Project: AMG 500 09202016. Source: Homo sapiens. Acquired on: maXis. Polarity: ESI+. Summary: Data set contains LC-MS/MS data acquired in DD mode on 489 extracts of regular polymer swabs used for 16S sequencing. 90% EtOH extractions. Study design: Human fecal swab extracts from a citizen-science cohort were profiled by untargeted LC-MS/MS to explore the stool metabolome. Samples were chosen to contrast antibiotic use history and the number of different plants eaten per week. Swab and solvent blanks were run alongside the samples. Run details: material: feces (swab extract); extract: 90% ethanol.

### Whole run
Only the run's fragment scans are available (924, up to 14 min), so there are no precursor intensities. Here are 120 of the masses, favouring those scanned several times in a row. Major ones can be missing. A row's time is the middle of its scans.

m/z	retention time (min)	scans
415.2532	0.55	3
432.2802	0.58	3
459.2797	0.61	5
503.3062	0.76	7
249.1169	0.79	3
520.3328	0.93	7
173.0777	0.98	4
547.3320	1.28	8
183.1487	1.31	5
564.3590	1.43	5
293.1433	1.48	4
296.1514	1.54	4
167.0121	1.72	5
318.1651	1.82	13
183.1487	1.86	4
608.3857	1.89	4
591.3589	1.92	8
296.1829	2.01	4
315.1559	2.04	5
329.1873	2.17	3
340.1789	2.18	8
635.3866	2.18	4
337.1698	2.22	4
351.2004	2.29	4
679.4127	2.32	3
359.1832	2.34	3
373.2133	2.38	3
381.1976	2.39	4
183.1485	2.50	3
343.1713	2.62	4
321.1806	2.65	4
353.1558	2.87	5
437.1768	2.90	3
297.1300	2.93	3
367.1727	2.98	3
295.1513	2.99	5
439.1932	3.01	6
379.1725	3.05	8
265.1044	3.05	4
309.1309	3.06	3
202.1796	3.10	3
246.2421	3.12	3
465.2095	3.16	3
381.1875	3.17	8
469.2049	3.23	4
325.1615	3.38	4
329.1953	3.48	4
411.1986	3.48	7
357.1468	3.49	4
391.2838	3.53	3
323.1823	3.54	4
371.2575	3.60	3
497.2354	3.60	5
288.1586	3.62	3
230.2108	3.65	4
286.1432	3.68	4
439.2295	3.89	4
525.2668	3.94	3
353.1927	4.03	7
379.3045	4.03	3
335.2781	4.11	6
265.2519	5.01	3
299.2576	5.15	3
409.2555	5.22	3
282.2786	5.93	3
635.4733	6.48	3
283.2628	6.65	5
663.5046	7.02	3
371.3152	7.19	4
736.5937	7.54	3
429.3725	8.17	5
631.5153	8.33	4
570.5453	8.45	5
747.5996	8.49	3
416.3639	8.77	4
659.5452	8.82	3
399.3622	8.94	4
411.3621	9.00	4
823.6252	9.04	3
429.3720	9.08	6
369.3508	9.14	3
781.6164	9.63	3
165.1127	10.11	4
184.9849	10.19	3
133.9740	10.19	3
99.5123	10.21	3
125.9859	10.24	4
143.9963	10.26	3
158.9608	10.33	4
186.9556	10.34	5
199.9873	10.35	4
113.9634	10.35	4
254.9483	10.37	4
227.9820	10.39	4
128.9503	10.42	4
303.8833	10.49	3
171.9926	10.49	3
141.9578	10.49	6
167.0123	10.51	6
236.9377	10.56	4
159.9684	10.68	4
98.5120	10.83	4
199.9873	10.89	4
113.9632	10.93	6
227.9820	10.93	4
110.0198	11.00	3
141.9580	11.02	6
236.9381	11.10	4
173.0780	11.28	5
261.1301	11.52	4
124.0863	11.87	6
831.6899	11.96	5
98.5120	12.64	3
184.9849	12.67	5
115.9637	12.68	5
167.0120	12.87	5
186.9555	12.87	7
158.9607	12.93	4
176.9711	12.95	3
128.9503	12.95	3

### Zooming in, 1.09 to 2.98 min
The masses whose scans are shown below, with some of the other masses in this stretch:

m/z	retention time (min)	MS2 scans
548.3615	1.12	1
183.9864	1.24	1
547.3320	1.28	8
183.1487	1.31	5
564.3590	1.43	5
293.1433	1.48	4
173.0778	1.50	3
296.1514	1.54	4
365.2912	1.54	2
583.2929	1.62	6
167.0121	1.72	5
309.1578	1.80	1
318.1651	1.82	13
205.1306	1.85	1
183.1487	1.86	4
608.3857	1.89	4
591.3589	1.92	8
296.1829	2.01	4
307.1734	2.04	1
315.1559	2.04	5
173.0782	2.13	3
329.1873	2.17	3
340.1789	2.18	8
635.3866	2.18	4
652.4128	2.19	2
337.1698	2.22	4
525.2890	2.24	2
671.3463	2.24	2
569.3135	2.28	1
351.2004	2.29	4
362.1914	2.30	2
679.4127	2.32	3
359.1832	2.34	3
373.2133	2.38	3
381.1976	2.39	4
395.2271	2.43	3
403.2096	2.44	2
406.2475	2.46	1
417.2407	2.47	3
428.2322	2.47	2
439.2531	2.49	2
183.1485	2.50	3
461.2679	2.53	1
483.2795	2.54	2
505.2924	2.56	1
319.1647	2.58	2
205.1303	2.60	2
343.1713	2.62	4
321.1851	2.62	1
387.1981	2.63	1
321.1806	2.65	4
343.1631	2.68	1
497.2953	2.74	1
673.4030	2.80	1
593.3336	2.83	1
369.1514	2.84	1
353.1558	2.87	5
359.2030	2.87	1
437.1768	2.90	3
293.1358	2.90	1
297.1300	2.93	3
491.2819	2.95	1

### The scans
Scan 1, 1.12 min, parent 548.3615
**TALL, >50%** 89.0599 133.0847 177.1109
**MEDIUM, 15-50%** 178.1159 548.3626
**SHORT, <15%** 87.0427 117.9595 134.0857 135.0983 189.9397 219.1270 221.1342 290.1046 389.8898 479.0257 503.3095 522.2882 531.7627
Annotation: Ion formula probably C24H54NO12+. This spectrum alone may not be enough to confirm it.
Fragment ions:
548.3626 precursor
177.1109 C8H17O4+
133.0847 C6H13O3+
89.0599 C4H9O2+
87.0427 C4H7O2+

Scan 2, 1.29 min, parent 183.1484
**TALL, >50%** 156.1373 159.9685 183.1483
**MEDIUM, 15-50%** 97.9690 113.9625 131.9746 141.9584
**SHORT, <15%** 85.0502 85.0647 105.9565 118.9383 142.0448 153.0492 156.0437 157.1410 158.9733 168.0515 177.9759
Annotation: C10H19N2O+; most likely C10H18N2O as [M+H]+. No structure assigned. Some main peaks are unassigned, so the spectrum may be mixed.

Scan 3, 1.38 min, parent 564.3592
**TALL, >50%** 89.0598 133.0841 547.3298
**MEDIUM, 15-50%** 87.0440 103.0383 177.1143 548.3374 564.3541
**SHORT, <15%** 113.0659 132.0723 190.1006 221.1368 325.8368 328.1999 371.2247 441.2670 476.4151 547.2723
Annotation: The ion is C24H54NO13+. A better scan would help confirm this.
Fragment ions:
564.3541 precursor
547.3298 C24H51O13+ (NH3 lost)
371.2247 C16H35O9+ (C8H19NO4 lost)
221.1368 C10H21O5+
177.1143 C11H15NO+•
103.0383 C4H7O3+
89.0598 C4H9O2+
87.0440 C4H7O2+

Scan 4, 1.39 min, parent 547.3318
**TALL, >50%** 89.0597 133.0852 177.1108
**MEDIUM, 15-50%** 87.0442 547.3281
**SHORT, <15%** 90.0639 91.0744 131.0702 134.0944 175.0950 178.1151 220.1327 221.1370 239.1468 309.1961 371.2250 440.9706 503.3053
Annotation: Tentatively dodecaethylene glycol, OCCOCCOCCOCCOCCOCCOCCOCCOCCOCCOCCOCCO (C24H50O13, [M+H]+). Class: Organooxygen compounds.
Fragment ions:
547.3281 precursor
503.3053 C22H47O12+ (C2H4O lost)
221.1370 C10H21O5+
177.1108 C8H17O4+
175.0950 C8H15O4+
133.0852 C6H13O3+
131.0702 C6H11O3+
91.0744 C4H11O2+
89.0597 C4H9O2+
87.0442 C4H7O2+
Ranked candidates for C24H50O13 [M+H]+:
dodecaethylene glycol, OCCOCCOCCOCCOCCOCCOCCOCCOCCOCCOCCOCCO, p=68%
something else, p=32%

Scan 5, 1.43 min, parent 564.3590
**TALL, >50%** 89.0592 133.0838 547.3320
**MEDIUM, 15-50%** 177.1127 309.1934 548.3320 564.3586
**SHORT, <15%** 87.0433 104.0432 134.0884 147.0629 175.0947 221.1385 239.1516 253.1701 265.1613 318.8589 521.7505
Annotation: The ion is C24H54NO13+. A better scan would help confirm this.
Fragment ions:
564.3586 precursor
547.3320 C24H51O13+ (NH3 lost)
309.1934 C17H27NO4+•
221.1385 C10H21O5+
175.0947 C8H15O4+
89.0592 C4H9O2+
87.0433 C4H7O2+

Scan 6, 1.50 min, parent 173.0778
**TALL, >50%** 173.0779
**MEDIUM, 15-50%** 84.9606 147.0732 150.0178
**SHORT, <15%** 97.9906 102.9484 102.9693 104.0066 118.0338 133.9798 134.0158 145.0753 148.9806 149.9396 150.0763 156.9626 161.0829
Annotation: Ion formula probably C6H14NaO4+. This ion alone may not settle the call.

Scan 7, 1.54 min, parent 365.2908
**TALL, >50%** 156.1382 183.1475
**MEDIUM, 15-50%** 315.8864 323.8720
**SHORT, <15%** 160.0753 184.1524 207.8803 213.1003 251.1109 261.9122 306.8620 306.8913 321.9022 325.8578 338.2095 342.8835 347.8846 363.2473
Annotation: The ion is C20H37N4O2+. A better scan would help confirm this.
Fragment ions:
183.1475 C10H19N2O+ (C10H18N2O lost)
160.0753 C10H10NO+
156.1382 C9H18NO+

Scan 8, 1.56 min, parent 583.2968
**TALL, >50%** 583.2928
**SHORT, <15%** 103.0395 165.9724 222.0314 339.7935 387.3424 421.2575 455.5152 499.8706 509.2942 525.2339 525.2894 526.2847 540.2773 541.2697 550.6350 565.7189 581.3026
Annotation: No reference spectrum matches. No formula scored well. Precursor loses C2H2O3 to 509.2942. Fragments with one fitting formula: 103.0395 C4H7O3+.

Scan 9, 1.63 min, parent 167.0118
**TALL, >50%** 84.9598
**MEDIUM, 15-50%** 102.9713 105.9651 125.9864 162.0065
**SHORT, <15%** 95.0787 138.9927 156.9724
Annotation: Likely inorganic or metal-containing ion.

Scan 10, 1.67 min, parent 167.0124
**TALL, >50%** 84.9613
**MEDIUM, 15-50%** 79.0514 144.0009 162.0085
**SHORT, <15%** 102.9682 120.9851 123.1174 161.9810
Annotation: Likely inorganic or metal-containing ion.

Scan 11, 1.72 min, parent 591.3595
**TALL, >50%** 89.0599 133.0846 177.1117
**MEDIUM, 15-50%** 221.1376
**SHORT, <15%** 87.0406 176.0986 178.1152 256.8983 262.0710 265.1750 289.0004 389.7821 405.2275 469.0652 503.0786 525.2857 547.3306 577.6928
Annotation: [M+H]+ of C26H54O14, probably HO-PEG13-OH, OCCOCCOCCOCCOCCOCCOCCOCCOCCOCCOCCOCCOCCO. Class: Organooxygen compounds.
Fragment ions:
547.3306 C24H51O13+ (C2H4O lost)
525.2857 C24H45O12+
221.1376 C10H21O5+
177.1117 C8H17O4+
133.0846 C6H13O3+
89.0599 C4H9O2+
Ranked candidates for C26H54O14 [M+H]+:
HO-PEG13-OH, OCCOCCOCCOCCOCCOCCOCCOCCOCCOCCOCCOCCOCCO, p=83%
something else, p=17%

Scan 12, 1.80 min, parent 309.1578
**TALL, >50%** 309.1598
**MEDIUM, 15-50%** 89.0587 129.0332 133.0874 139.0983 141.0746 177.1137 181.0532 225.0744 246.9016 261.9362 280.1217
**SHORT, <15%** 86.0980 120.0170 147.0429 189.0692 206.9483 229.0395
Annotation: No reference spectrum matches. No formula scored well. Precursor loses C5H8O4 to 177.1137. Fragments with one fitting formula: 89.0587 C4H9O2+. Often a marker: 89.0587 (polyethylene glycol unit); isomers are possible.

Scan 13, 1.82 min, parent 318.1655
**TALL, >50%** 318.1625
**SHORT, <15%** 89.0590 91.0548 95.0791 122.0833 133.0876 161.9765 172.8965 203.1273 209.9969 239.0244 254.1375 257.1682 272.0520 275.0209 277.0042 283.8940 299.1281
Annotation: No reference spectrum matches. No formula scored well. Fragments with one fitting formula: 91.0548 C7H7+, 89.0590 C4H9O2+. Often a marker: 91.0548 (benzyl or tropylium), 89.0590 (polyethylene glycol unit); isomers are possible.

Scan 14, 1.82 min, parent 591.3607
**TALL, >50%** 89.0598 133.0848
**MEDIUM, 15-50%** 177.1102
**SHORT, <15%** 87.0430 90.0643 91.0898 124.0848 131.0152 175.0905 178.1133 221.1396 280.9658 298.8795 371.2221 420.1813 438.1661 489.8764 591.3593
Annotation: [M+H]+ of C26H54O14, probably HO-PEG13-OH, OCCOCCOCCOCCOCCOCCOCCOCCOCCOCCOCCOCCOCCO. A better scan would help confirm this.
Fragment ions:
591.3593 precursor
133.0848 C6H13O3+
89.0598 C4H9O2+
87.0430 C4H7O2+
Ranked candidates for C26H54O14 [M+H]+:
HO-PEG13-OH, OCCOCCOCCOCCOCCOCCOCCOCCOCCOCCOCCOCCOCCO, p=78%
something else, p=22%

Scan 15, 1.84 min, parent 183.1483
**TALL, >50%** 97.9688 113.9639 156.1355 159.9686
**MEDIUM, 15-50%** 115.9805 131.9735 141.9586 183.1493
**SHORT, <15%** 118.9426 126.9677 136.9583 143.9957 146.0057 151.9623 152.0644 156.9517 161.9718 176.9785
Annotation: Ion formula probably C10H19N2O+. A better scan would help confirm this. Some main peaks are unassigned, so the spectrum may be mixed.

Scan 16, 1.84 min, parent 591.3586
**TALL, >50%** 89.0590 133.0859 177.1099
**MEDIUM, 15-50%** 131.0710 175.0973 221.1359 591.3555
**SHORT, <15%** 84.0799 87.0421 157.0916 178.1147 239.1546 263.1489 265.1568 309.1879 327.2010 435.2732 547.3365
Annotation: [M+H]+ of C26H54O14, probably HO-PEG13-OH, OCCOCCOCCOCCOCCOCCOCCOCCOCCOCCOCCOCCOCCO. A better scan would help confirm this.
Fragment ions:
591.3555 precursor
327.2010 C14H31O8+
309.1879 C14H29O7+
265.1568 C19H21O+
263.1489 C12H23O6+
133.0859 C6H13O3+
89.0590 C4H9O2+
Ranked candidates for C26H54O14 [M+H]+:
HO-PEG13-OH, OCCOCCOCCOCCOCCOCCOCCOCCOCCOCCOCCOCCOCCO, p=78%
something else, p=22%

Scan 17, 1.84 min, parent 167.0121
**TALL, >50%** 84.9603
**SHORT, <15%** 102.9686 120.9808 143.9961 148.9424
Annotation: Likely inorganic or metal-containing ion.

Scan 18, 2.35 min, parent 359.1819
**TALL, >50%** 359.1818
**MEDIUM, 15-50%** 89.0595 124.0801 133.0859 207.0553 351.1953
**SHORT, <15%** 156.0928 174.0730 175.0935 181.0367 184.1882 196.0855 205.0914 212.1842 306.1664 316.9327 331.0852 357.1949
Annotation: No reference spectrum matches. No formula scored well. Fragments with one fitting formula: 133.0859 C6H13O3+, 89.0595 C4H9O2+. Often a marker: 133.0859 (polyethylene glycol unit), 89.0595 (polyethylene glycol unit); isomers are possible.

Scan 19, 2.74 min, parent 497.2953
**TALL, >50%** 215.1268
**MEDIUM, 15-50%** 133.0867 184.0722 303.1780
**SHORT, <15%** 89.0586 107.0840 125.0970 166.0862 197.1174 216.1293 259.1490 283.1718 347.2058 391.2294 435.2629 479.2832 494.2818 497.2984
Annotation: C23H45O11+; most likely C23H44O11 as [M+H]+. No structure assigned.
Fragment ions:
497.2984 precursor
479.2832 C23H43O10+ (H2O lost)
347.2058 C17H31O7+ (C6H14O4 lost)
303.1780 C15H27O6+ (C8H18O5 lost)
215.1268 C11H19O4+
197.1174 C11H17O3+
107.0840 C8H11+
89.0586 C4H9O2+
Ranked candidates for C23H44O11 [M+H]+:
O=C(O)CCCCCCCC(=O)OCCOCCOCCOCCOCCOCCOCCO (in silico), p=17%
something else, p=83%

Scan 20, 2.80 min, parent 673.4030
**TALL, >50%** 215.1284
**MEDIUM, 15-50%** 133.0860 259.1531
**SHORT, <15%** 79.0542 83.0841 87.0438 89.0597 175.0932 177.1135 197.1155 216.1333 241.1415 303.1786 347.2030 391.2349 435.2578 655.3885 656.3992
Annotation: C31H61O15+; most likely C31H60O15 as [M+H]+. No structure assigned.

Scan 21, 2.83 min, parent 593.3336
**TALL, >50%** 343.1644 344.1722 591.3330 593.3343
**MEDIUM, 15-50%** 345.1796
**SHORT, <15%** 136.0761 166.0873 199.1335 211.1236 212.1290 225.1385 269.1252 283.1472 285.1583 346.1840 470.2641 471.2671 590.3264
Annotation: C33H45N4O6+; most likely C33H44N4O6 as [M+H]+. No structure assigned. Class: Tetrapyrroles and derivatives. A better scan would help confirm this.
Fragment ions:
593.3343 precursor
345.1796 C19H25N2O4+
343.1644 C19H23N2O4+
285.1583 C17H21N2O2+
283.1472 C22H19+
225.1385 C15H17N2+
136.0761 C8H10NO+
Ranked candidates for C33H44N4O6 [M+H]+:
CCC1=C(C)C(=O)NC1CC1=NC(=Cc2[nH]c(CC3NC(=O)C(CC)C3C)c(C)c2CCC(=O)O)C(CCC(=O)O)=C1C (in silico), p=10%
CCC=C(C)C(Cc1[nH]c(C=C2N=C(CC3NC(=O)C(C)=C3CC)C(C)=C2CCC(=O)O)c(CCC(=O)O)c1C)NC=O, p=3%
something else, p=87%

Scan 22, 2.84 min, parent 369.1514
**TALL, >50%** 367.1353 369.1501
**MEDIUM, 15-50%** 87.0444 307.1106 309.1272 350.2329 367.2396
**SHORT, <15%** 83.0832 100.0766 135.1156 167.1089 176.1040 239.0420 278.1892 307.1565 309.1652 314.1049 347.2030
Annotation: Ion formula probably C16H26NaO8+. A better scan would help confirm this.

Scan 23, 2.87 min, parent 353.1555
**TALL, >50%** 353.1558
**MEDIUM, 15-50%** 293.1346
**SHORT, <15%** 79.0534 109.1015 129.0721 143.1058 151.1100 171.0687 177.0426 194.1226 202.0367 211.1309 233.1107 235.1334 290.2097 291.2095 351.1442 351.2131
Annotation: Ion formula probably C16H26NaO7+. A better scan would help confirm this.
Fragment ions:
353.1558 precursor
293.1346 C14H22NaO5+ (C2H4O2 lost)
235.1334 C14H19O3+
143.1058 C8H15O2+
109.1015 C8H13+
79.0534 C6H7+

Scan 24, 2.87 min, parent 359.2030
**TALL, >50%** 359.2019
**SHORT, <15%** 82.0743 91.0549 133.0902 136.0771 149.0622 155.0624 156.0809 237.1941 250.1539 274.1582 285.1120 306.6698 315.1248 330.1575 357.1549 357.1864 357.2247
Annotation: Ion formula probably C22H31O2S+. A better scan would help confirm this.

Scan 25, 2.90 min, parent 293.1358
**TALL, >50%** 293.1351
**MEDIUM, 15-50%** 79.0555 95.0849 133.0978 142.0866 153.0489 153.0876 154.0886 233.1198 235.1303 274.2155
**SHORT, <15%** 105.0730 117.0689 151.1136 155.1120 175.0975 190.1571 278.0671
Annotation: Ion formula probably C14H22NaO5+.

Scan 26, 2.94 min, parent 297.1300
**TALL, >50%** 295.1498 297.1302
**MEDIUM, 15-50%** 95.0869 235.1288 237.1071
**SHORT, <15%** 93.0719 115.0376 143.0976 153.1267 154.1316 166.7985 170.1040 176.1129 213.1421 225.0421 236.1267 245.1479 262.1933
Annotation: The ion is C13H22NaO6+. A better scan would help confirm this.

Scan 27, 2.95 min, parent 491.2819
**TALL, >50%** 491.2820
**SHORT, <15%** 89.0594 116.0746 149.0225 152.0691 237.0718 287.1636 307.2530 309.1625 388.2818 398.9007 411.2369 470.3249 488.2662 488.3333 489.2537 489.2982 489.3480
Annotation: Ion formula probably C22H44NaO10+. This ion alone may not settle the call.

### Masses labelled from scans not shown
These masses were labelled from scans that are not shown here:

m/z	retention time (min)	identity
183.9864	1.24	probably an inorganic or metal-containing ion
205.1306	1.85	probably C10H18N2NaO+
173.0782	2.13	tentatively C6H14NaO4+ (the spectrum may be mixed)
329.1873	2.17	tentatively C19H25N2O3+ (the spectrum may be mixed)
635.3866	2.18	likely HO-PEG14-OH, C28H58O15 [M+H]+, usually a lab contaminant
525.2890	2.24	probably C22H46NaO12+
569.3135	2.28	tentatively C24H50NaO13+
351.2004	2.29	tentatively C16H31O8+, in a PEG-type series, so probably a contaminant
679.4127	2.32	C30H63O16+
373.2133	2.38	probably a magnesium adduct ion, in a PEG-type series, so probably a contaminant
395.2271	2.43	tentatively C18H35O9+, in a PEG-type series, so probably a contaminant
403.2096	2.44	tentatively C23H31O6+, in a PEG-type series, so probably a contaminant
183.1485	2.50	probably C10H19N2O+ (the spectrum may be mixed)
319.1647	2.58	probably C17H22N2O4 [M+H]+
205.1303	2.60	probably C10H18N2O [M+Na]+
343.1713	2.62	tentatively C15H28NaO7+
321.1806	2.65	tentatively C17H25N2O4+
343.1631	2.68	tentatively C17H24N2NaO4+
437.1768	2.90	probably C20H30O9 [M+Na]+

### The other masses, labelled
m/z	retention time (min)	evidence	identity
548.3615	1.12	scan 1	tentatively C24H54NO12+
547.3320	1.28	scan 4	tentatively dodecaethylene glycol, C24H50O13 [M+H]+, usually a lab contaminant
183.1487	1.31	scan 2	probably C10H18N2O [M+H]+ (the spectrum may be mixed)
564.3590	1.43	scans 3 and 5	probably C24H54NO13+
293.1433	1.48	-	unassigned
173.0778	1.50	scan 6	tentatively C6H14NaO4+
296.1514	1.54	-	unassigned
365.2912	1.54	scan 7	probably C20H37N4O2+
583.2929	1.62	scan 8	unassigned
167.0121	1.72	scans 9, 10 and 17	probably an inorganic or metal-containing ion
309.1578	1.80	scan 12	unassigned
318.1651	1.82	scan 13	unassigned
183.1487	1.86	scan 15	tentatively C10H19N2O+ (the spectrum may be mixed)
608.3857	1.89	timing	probably [M+NH4]+ of the molecule that gives 591.3589 (likely HO-PEG13-OH), usually a lab contaminant
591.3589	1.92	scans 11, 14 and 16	likely HO-PEG13-OH, C26H54O14 [M+H]+, usually a lab contaminant
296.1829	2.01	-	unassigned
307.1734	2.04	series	likely a PEG-type polymer or detergent, one of a series with steps of C2H4O
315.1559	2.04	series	likely a PEG-type polymer or detergent, one of a series with steps of C2H4O
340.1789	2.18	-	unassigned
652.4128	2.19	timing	probably [M+NH4]+ of the molecule that gives 635.3866 (likely HO-PEG14-OH), usually a lab contaminant
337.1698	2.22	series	likely a PEG-type polymer or detergent, one of a series with steps of C2H4O
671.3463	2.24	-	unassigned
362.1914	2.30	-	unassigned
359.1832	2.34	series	likely a PEG-type polymer or detergent, one of a series with steps of C2H4O
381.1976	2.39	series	likely a PEG-type polymer or detergent, one of a series with steps of C2H4O
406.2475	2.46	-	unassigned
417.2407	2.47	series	likely a PEG-type polymer or detergent, one of a series with steps of C2H4O
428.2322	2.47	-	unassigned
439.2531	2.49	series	likely a PEG-type polymer or detergent, one of a series with steps of C2H4O
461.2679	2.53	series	likely a PEG-type polymer or detergent, one of a series with steps of C2H4O
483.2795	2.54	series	likely a PEG-type polymer or detergent, one of a series with steps of C2H4O
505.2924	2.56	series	likely a PEG-type polymer or detergent, one of a series with steps of C2H4O
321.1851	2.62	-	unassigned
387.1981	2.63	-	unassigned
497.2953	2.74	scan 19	probably C23H44O11 [M+H]+
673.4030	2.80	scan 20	probably C31H60O15 [M+H]+
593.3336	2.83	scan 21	probably C33H44N4O6 [M+H]+
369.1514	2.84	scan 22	tentatively C16H26NaO8+
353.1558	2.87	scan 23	tentatively C16H26NaO7+
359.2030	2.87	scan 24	tentatively C22H31O2S+
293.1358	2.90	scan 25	tentatively C14H22NaO5+
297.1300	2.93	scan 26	probably C13H22NaO6+
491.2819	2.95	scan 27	tentatively C22H44NaO10+

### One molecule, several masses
- At 1.92 min, 2 masses probably come from one molecule, likely HO-PEG13-OH (C26H54O14), usually a lab contaminant: 591.3589 [M+H]+ and 608.3857 [M+NH4]+.
- At 2.18 min, 2 masses probably come from one molecule, likely HO-PEG14-OH (C28H58O15), usually a lab contaminant: 635.3866 [M+H]+ and 652.4128 [M+NH4]+.